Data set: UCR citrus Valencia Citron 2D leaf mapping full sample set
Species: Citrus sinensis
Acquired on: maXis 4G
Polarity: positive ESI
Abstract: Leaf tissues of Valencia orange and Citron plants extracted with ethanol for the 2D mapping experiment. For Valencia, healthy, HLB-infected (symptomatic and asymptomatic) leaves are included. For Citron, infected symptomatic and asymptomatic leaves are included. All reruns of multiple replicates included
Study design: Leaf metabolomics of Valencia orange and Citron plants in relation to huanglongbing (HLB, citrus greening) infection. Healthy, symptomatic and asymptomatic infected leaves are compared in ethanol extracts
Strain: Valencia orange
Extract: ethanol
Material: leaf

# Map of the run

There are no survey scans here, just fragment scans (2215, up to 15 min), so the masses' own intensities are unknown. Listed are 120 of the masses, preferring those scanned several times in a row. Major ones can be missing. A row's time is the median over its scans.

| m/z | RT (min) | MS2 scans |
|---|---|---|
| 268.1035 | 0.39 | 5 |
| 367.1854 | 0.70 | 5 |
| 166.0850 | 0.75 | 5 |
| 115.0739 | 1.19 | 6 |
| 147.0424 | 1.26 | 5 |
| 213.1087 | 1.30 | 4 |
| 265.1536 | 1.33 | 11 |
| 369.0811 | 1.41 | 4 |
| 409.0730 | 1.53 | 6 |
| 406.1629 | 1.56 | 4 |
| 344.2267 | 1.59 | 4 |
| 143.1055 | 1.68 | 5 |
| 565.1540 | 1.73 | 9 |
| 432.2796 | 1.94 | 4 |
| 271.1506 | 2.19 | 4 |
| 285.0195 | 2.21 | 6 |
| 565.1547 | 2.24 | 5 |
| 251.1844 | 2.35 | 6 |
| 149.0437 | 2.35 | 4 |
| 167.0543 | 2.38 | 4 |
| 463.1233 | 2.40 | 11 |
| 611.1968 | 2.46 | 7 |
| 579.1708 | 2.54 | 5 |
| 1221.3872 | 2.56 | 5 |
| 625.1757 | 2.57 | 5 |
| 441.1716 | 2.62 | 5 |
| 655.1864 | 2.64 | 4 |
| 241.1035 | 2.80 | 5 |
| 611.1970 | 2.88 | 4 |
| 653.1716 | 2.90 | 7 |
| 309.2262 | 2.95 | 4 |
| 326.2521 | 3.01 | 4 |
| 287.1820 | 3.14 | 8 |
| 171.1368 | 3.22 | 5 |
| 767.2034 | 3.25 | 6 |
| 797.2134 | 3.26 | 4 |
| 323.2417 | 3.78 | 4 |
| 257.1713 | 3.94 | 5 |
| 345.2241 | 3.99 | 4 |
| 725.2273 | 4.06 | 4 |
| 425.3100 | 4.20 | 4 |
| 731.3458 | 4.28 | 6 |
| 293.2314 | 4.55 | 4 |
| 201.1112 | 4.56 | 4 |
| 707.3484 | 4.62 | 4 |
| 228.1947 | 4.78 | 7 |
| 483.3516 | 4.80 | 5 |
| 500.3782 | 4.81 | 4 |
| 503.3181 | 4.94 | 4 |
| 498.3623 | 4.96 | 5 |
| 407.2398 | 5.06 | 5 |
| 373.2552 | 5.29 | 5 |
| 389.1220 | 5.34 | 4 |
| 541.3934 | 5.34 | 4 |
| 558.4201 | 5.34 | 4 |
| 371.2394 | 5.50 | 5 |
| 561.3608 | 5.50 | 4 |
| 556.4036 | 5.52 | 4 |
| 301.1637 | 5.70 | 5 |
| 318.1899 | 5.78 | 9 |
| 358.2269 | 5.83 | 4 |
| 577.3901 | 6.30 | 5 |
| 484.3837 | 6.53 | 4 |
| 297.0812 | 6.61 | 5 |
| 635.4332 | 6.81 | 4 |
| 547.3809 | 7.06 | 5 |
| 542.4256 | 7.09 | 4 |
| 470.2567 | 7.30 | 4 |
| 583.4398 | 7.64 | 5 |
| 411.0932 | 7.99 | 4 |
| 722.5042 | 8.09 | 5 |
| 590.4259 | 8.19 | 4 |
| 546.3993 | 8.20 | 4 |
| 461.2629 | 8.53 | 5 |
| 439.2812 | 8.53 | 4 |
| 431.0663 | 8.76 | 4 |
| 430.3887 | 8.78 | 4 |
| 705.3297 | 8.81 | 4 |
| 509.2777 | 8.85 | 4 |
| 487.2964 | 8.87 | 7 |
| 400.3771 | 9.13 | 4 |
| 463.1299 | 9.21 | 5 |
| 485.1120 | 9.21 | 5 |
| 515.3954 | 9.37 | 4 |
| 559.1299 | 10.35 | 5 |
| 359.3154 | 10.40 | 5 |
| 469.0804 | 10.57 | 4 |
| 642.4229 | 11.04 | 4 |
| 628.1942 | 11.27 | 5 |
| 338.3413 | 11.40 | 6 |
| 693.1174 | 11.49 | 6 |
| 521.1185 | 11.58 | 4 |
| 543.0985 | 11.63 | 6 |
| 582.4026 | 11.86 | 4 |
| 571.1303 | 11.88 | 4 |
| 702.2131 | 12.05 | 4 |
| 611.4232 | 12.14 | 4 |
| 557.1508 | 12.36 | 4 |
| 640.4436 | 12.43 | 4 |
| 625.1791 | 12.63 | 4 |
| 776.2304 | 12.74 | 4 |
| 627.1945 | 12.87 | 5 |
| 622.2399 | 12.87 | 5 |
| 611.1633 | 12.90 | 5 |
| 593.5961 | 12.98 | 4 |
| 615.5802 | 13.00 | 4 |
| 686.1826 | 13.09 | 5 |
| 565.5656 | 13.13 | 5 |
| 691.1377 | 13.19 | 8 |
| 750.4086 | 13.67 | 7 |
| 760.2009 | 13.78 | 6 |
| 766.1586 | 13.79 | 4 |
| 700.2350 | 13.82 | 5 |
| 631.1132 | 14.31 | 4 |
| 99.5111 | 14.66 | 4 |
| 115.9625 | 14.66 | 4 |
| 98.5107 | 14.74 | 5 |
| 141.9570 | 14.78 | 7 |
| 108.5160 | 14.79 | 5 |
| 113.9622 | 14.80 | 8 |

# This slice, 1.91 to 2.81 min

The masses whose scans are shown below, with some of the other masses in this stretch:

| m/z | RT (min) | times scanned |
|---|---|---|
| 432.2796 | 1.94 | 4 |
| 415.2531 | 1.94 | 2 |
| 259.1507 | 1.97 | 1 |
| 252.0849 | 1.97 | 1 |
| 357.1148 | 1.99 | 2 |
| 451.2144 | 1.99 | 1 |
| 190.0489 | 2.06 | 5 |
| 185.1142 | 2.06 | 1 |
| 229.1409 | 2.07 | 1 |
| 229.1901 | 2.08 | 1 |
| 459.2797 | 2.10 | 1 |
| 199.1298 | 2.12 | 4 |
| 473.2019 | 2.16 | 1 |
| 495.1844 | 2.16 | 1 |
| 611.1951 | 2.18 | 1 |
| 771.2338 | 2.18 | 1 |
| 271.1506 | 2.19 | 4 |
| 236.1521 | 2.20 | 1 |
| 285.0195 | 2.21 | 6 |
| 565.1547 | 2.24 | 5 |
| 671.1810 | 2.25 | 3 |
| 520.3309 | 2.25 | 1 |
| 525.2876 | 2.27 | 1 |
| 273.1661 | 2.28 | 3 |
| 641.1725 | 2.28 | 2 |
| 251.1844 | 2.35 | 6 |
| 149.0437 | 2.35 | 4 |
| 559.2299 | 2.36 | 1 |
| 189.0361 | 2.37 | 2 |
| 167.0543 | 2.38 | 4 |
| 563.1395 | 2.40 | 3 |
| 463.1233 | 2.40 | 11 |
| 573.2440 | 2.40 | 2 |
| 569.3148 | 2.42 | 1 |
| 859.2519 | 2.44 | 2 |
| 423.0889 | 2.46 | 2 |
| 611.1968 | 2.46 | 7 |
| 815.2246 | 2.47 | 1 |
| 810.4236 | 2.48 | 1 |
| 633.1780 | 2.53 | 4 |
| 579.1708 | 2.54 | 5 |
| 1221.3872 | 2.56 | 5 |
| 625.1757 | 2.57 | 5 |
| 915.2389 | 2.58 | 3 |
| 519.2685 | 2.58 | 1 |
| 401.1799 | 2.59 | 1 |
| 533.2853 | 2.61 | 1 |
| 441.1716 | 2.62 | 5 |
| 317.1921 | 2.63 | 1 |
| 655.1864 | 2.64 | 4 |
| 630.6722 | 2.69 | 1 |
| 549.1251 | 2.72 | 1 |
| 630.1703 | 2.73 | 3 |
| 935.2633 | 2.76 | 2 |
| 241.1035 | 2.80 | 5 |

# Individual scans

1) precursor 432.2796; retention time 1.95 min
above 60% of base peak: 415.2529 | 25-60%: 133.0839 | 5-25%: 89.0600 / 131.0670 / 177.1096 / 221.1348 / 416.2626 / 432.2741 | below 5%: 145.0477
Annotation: Composition C18H42NO10+; not identified further. Another ion of the same compound would help confirm this.

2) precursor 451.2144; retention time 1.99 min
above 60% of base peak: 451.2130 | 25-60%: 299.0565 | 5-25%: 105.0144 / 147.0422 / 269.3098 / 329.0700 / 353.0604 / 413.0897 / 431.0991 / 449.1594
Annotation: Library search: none. No confident formula.

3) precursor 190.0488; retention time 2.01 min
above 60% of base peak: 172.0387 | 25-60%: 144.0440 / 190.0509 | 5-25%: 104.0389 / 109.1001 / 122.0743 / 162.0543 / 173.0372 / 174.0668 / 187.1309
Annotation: C10H8NO3+; most likely C10H7NO3 as [M+H]+. No structure assigned.

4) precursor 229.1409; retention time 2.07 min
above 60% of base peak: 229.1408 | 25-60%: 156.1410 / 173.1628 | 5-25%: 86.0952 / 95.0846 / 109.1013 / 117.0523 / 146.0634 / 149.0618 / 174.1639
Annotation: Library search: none. No confident formula. Fragments with one fitting formula: 86.0952 C5H12N+.

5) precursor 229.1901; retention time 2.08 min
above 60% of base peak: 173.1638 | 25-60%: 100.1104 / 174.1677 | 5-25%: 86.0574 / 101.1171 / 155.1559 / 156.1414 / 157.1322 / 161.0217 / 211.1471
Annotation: Peaks explained: 173.1638 C9H21N2O+, 157.1322 C8H17N2O+, 100.1104 C6H14N+. Tentative composition C12H25N2O2+.
Structure candidates for C12H24N2O2 [M+H]+, most likely first: N-[6-(propanoylamino)hexyl]propanamide, CCC(=O)NCCCCCCNC(=O)CC, p=0.34 | N-[5-(propanoylamino)hexyl]propanamide, CCC(=O)NCCCCC(C)NC(=O)CC, p=0.04 | not listed, p=0.62

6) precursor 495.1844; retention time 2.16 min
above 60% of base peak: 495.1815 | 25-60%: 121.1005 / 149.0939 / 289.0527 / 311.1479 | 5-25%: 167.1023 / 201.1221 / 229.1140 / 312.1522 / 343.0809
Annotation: Tentative composition C22H32NaO11+. Another ion of the same compound would help confirm this.

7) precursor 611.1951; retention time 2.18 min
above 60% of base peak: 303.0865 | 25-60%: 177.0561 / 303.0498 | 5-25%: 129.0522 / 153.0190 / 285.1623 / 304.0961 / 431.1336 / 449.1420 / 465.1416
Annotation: [M+H]+ of C28H34O15: Neohesperidin, COc1ccc(C2CC(=O)c3c(O)cc(OC4OC(CO)C(O)C(O)C4OC4OC(C)C(O)C(O)C4O)cc3O2)cc1O, or an isomer much like it.
Structure candidates for C28H34O15 [M+H]+, most likely first: Neohesperidin, COc1ccc(C2CC(=O)c3c(O)cc(OC4OC(CO)C(O)C(O)C4OC4OC(C)C(O)C(O)C4O)cc3O2)cc1O, p=0.46 | Hesperidin, COc1ccc(C2CC(=O)c3c(O)cc(OC4OC(COC5OC(C)C(O)C(O)C5O)C(O)C(O)C4O)cc3O2)cc1O, p=0.09 | COc1cc(C2CC(=O)c3c(O)cc(OC4OC(CO)C(O)C(O)C4OC4OC(C)C(O)C(O)C4O)cc3O2)ccc1O, p=0.05 | COc1ccc(C=CC(=O)c2c(O)cc(OC3OC(CO)C(O)C(O)C3OC3OC(C)C(O)C(O)C3O)cc2O)cc1O, p=0.04 | COc1cc(O)cc(C2CC(=O)c3c(O)cc(OC4OC(CO)C(O)C(O)C4OC4OC(C)C(O)C(O)C4O)cc3O2)c1, p=0.04 | not listed, p=0.32

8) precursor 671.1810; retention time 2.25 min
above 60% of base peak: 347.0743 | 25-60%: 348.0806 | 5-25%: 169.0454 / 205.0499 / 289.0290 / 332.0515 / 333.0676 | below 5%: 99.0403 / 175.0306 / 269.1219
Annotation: Assigned product ions: 347.0743 C17H15O8+, 205.0499 C11H9O4+. C29H35O18+; most likely C29H34O18 as [M+H]+. No structure assigned.
Structure candidates for C29H34O18 [M+H]+, most likely first: Limocitrin 3-O-sophoroside, COc1cc(-c2oc3c(OC)c(O)cc(O)c3c(=O)c2OC2OC(CO)C(O)C(O)C2OC2OC(CO)C(O)C(O)C2O)ccc1O, p=0.07 | COc1cc(-c2oc3cc(O)c(OC)c(O)c3c(=O)c2OC2OC(COC3OC(CO)C(O)C(O)C3O)C(O)C(O)C2O)ccc1O, p=0.04 | not listed, p=0.89

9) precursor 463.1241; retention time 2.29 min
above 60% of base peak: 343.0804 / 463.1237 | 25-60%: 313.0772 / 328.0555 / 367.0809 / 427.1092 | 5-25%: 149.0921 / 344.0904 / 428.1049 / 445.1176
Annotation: Assigned product ions: 343.0804 C18H15O7+, 313.0772 C10H17O11+. Composition C22H23O11+; not identified further.

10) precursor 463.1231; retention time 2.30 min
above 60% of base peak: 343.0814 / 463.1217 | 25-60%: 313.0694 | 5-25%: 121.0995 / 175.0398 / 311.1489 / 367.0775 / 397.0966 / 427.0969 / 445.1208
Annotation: Assigned product ions: 367.0775 C20H15O7+, 343.0814 C18H15O7+, 313.0694 C17H13O6+. Composition C22H23O11+; not identified further.

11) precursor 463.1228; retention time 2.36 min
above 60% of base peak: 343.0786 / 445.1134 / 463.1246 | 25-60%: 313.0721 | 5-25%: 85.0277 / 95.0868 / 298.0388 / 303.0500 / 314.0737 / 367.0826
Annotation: Fragment formulas: 445.1134 C22H21O10+, 367.0826 C20H15O7+, 343.0786 C18H15O7+, 313.0721 C17H13O6+, 303.0500 C15H11O7+, 85.0277 C4H5O2+. Composition C22H23O11+; not identified further. Possibly formed in the source.

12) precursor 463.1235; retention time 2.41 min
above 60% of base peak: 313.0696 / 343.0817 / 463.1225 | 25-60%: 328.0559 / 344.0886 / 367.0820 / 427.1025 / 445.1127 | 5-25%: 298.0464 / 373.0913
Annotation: Composition C22H23O11+; not identified further. Class: Flavonoids. Possibly formed in the source.

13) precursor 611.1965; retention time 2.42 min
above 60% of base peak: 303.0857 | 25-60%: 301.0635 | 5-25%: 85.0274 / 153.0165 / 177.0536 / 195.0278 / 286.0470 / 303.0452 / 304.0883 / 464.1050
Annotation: C28H35O15+; most likely C28H34O15 as [M+H]+. No structure assigned.
Structure candidates for C28H34O15 [M+H]+, most likely first: Neohesperidin, COc1ccc(C2CC(=O)c3c(O)cc(OC4OC(CO)C(O)C(O)C4OC4OC(C)C(O)C(O)C4O)cc3O2)cc1O, p=0.27 | Hesperidin, COc1ccc(C2CC(=O)c3c(O)cc(OC4OC(COC5OC(C)C(O)C(O)C5O)C(O)C(O)C4O)cc3O2)cc1O, p=0.13 | Clematin, COc1cc(C2CC(=O)c3c(O)cc(OC4OC(COC5OC(C)C(O)C(O)C5O)C(O)C(O)C4O)cc3O2)ccc1O, p=0.05 | COc1cc(O)cc(C2CC(=O)c3c(O)cc(OC4OC(CO)C(O)C(O)C4OC4OC(C)C(O)C(O)C4O)cc3O2)c1, p=0.04 | COc1ccc(C=CC(=O)c2c(O)cc(OC3OC(CO)C(O)C(O)C3OC3OC(C)C(O)C(O)C3O)cc2O)cc1O, p=0.03 | not listed, p=0.48

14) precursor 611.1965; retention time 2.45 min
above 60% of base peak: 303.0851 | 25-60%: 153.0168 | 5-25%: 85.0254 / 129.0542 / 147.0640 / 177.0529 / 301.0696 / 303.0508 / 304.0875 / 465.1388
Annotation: Level 3: C28H34O15 | [M+H]+ | Neohesperidin or isomer | COc1ccc(C2CC(=O)c3c(O)cc(OC4OC(CO)C(O)C(O)C4OC4OC(C)C(O)C(O)C4O)cc3O2)cc1O Could also be Hesperidin (COc1ccc(C2CC(=O)c3c(O)cc(OC4OC(COC5OC(C)C(O)C(O)C5O)C(O)C(O)C4O)cc3O2)cc1O). (Phenylpropanoids and polyketides > Flavonoids)

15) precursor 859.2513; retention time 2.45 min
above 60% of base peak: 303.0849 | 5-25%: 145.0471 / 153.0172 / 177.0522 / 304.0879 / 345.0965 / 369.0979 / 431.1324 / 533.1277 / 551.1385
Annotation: C37H47O23+; most likely C37H46O23 as [M+H]+. No structure assigned. Class: Flavonoids.

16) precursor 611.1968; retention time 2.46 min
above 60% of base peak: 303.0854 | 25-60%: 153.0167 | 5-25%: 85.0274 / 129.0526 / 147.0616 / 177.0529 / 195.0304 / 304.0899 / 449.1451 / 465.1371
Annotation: Fragment formulas: 303.0854 C16H15O6+, 177.0529 C10H9O3+, 153.0167 C7H5O4+, 85.0274 C4H5O2+. Tentative: Hesperidin (C28H34O15, [M+H]+), COc1ccc(C2CC(=O)c3c(O)cc(OC4OC(COC5OC(C)C(O)C(O)C5O)C(O)C(O)C4O)cc3O2)cc1O, or a close isomer. The isomer 7-[(2-O-alpha-L-Rhamnopyranosyl-beta-D-glucopyranosyl)oxy]-4',5-dihydroxy-3'-methoxyflavanone (COc1cc(C2CC(=O)c3c(O)cc(OC4OC(CO)C(O)C(O)C4OC4OC(C)C(O)C(O)C4O)cc3O2)ccc1O) fits about as well. Compound class: Phenylpropanoids and polyketides > Flavonoids.

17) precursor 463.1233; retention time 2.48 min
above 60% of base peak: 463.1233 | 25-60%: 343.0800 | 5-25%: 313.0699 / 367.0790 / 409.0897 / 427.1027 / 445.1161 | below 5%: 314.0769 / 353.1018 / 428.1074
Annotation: Composition C22H23O11+; not identified further. Class: Flavonoids. Possibly formed in the source.

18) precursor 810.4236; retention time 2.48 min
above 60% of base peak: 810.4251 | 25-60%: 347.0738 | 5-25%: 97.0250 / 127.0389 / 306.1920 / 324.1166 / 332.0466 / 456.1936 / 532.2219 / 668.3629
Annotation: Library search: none. No confident formula.

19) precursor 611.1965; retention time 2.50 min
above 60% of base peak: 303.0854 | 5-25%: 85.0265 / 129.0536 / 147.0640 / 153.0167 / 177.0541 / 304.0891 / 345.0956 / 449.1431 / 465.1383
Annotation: Neutral formula C28H34O15 ([M+H]+); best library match Hesperidin, SMILES COc1ccc(C2CC(=O)c3c(O)cc(OC4OC(COC5OC(C)C(O)C(O)C5O)C(O)C(O)C4O)cc3O2)cc1O. Ambiguous: 7-[(2-O-alpha-L-Rhamnopyranosyl-beta-D-glucopyranosyl)oxy]-4',5-dihydroxy-3'-methoxyflavanone (COc1cc(C2CC(=O)c3c(O)cc(OC4OC(CO)C(O)C(O)C4OC4OC(C)C(O)C(O)C4O)cc3O2)ccc1O) fits too. Belongs to Phenylpropanoids and polyketides > Flavonoids.

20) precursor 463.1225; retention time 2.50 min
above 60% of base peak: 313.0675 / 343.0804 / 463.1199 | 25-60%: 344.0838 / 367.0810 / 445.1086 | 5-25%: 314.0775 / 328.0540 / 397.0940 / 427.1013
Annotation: Fragment formulas: 445.1086 C22H21O10+, 427.1013 C22H19O9+, 397.0940 C21H17O8+, 367.0810 C20H15O7+, 343.0804 C18H15O7+, 313.0675 C17H13O6+. Composition C22H23O11+; not identified further. Class: Flavonoids. Possibly formed in the source.

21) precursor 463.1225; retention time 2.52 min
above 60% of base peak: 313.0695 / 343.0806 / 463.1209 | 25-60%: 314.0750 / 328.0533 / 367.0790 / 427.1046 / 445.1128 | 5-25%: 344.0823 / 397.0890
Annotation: Composition C22H23O11+; not identified further. Class: Flavonoids. Possibly formed in the source.

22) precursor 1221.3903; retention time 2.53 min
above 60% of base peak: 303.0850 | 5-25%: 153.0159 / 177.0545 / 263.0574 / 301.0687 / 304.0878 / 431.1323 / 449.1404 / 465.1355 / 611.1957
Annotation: Composition C56H69O30+; not identified further. Class: Flavonoids.

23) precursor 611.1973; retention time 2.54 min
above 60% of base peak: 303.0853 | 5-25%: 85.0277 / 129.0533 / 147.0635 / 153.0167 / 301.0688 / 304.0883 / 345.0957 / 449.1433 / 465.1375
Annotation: Assigned product ions: 465.1375 C22H25O11+, 303.0853 C16H15O6+, 153.0167 C7H5O4+, 147.0635 C6H11O4+, 129.0533 C6H9O3+, 85.0277 C4H5O2+. Tentative: Hesperidin (C28H34O15, [M+H]+), COc1ccc(C2CC(=O)c3c(O)cc(OC4OC(COC5OC(C)C(O)C(O)C5O)C(O)C(O)C4O)cc3O2)cc1O, or a close isomer. Ambiguous: Neohesperidin (COc1ccc(C2CC(=O)c3c(O)cc(OC4OC(CO)C(O)C(O)C4OC4OC(C)C(O)C(O)C4O)cc3O2)cc1O) fits too. Compound class: Flavonoids.

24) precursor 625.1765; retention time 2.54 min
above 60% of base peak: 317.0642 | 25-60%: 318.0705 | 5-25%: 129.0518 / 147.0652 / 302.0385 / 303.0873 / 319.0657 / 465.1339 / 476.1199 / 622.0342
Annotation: Composition C28H33O16+; not identified further. Class: Flavonoids.

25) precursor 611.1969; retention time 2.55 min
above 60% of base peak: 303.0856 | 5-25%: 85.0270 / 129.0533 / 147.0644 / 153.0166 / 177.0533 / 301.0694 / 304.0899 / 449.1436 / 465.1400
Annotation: Level 3: C28H34O15 | [M+H]+ | Hesperidin or isomer | COc1ccc(C2CC(=O)c3c(O)cc(OC4OC(COC5OC(C)C(O)C(O)C5O)C(O)C(O)C4O)cc3O2)cc1O The spectrum does not separate it from 7-[(2-O-alpha-L-Rhamnopyranosyl-beta-D-glucopyranosyl)oxy]-4',5-dihydroxy-3'-methoxyflavanone (COc1cc(C2CC(=O)c3c(O)cc(OC4OC(CO)C(O)C(O)C4OC4OC(C)C(O)C(O)C4O)cc3O2)ccc1O). Belongs to Flavonoids.

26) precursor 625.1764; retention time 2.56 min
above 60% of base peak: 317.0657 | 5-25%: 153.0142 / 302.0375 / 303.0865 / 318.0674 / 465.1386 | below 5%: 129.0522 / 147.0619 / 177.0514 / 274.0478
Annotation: Fragment formulas: 465.1386 C22H25O11+, 317.0657 C16H13O7+, 303.0865 C16H15O6+. Composition C28H33O16+; not identified further. Class: Flavonoids.

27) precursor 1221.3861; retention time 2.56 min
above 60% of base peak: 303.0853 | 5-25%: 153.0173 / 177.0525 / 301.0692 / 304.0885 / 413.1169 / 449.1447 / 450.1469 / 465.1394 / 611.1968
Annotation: Assigned ions: 465.1394 C22H25O11+, 449.1447 C22H25O10+, 303.0853 C16H15O6+, 301.0692 C16H13O6+. Composition C56H69O30+; not identified further. Class: Flavonoids.

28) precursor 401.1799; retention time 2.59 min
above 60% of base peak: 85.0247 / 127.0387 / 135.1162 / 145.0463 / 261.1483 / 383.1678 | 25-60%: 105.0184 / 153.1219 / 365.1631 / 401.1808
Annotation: Tentative composition C19H29O9+. Some main peaks are unassigned, so the spectrum may be mixed.

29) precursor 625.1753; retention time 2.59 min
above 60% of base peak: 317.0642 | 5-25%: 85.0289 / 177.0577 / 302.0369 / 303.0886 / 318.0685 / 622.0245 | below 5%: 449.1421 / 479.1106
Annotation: Assigned ions: 317.0642 C16H13O7+, 85.0289 C4H5O2+. Composition C28H33O16+; not identified further. Class: Flavonoids.

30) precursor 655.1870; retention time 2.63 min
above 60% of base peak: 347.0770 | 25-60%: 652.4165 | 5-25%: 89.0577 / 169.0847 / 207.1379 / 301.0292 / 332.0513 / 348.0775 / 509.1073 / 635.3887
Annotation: Assigned ions: 509.1073 C26H21O11+, 347.0770 C17H15O8+, 207.1379 C13H19O2+, 169.0847 C9H13O3+. Composition C29H35O17+; not identified further. Class: Flavonoids.

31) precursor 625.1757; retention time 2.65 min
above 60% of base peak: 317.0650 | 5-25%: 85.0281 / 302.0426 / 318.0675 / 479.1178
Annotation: Neutral formula C28H32O16 ([M+H]+); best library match isorhamnetin-3-O-rutinoside, SMILES COc1cc(-c2oc3cc(O)cc(O)c3c(=O)c2OC2OC(COC3OC(C)C(O)C(O)C3O)C(O)C(O)C2O)ccc1O. The isomer Isorhamnetin 3-O-neohesperidoside (COc1cc(-c2oc3cc(O)cc(O)c3c(=O)c2OC2OC(CO)C(O)C(O)C2OC2OC(C)C(O)C(O)C2O)ccc1O) fits about as well. Belongs to Phenylpropanoids and polyketides > Flavonoids.

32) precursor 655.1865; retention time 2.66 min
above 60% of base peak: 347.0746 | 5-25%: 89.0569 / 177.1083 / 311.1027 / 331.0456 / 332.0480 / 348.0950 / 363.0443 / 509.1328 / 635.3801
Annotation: Peaks explained: 347.0746 C17H15O8+, 331.0456 C16H11O8+. Composition C29H35O17+; not identified further. Class: Flavonoids.

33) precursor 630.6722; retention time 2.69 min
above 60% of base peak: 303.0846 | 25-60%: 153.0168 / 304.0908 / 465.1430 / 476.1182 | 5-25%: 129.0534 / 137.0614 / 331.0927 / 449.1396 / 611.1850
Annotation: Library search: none. No confident formula.

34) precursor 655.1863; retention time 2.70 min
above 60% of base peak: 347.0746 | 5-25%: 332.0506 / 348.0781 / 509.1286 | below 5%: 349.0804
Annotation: Composition C29H35O17+; not identified further. Class: Flavonoids.

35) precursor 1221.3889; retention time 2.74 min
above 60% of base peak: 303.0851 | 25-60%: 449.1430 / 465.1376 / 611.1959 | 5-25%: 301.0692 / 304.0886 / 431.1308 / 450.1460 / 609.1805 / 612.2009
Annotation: Composition C56H69O30+; not identified further. Class: Flavonoids.

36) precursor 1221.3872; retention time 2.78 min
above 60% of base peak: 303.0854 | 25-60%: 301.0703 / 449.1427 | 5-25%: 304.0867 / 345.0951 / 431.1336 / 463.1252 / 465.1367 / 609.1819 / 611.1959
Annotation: Peaks explained: 465.1367 C22H25O11+, 449.1427 C22H25O10+, 303.0854 C16H15O6+, 301.0703 C16H13O6+. Composition C56H69O30+; not identified further. Class: Flavonoids.

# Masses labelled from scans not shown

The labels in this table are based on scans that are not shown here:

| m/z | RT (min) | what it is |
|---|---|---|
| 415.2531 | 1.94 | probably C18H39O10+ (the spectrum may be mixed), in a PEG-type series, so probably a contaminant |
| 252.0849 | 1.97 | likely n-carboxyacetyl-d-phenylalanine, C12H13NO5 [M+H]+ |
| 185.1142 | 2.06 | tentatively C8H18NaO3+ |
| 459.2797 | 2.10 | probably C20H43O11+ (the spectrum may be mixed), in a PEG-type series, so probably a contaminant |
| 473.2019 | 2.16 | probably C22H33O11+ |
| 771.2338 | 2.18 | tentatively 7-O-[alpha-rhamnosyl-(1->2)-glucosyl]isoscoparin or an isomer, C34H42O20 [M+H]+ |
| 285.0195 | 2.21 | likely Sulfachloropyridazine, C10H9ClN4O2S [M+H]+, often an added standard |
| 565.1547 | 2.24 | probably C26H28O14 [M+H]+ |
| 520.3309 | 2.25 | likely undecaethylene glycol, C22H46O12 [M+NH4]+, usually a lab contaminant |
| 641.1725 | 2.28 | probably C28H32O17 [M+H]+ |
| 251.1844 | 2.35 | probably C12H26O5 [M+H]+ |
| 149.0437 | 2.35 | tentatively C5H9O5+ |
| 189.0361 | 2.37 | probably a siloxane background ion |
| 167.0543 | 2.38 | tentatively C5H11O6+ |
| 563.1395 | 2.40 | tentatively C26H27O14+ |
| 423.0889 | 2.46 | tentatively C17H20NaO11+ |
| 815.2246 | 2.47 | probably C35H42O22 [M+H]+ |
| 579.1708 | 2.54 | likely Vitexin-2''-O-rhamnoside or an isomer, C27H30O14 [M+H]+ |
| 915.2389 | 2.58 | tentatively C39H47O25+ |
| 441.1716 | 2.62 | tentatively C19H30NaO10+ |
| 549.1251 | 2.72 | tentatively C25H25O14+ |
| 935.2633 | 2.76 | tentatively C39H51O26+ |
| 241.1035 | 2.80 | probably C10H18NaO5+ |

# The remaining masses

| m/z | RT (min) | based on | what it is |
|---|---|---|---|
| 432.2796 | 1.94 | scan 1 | probably C18H42NO10+ |
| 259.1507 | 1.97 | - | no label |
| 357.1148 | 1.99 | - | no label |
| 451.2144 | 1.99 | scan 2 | no label |
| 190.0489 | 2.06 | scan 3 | probably C10H7NO3 [M+H]+ |
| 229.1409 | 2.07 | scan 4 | no label |
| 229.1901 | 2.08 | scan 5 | tentatively C12H25N2O2+ |
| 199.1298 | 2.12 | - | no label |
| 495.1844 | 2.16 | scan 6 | tentatively C22H32NaO11+ |
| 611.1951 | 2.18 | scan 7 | Neohesperidin or an isomer, C28H34O15 [M+H]+ |
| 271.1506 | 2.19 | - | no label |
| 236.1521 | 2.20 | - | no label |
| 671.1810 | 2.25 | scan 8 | probably C29H34O18 [M+H]+ |
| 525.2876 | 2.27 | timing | probably [M+Na]+ of the molecule that gives 520.3309 (likely undecaethylene glycol), usually a lab contaminant |
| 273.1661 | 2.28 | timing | probably [M+Na]+ of the molecule that gives 251.1844 (C12H26O5) |
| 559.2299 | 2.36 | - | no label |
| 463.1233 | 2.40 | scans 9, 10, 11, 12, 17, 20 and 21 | C22H23O11+ |
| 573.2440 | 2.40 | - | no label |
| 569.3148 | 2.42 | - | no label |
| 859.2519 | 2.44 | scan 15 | probably C37H46O23 [M+H]+ |
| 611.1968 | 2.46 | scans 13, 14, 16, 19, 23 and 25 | putatively Hesperidin or an isomer, C28H34O15 [M+H]+ |
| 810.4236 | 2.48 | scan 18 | no label |
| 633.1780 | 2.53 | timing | probably [M+Na]+ of the molecule that gives 611.1968 (putatively Hesperidin or an isomer) |
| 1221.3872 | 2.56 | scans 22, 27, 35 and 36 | C56H69O30+ |
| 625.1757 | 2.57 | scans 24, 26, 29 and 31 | putatively isorhamnetin-3-O-rutinoside or an isomer, C28H32O16 [M+H]+ |
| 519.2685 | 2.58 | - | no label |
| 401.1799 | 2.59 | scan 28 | tentatively C19H29O9+ (the spectrum may be mixed) |
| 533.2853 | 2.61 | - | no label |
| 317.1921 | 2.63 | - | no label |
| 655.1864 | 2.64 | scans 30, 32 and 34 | C29H35O17+ |
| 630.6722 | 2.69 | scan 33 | no label |
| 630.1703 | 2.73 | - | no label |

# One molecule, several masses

- At 2.25 min, 2 masses probably come from one molecule, likely undecaethylene glycol (C22H46O12), usually a lab contaminant: 520.3309 [M+NH4]+ and 525.2876 [M+Na]+.
- At 2.35 min, 2 masses probably come from one molecule, C12H26O5: 251.1844 [M+H]+ and 273.1661 [M+Na]+.
- At 2.46 min, 2 masses probably come from one molecule, putatively Hesperidin or an isomer (C28H34O15): 611.1968 [M+H]+ and 633.1780 [M+Na]+.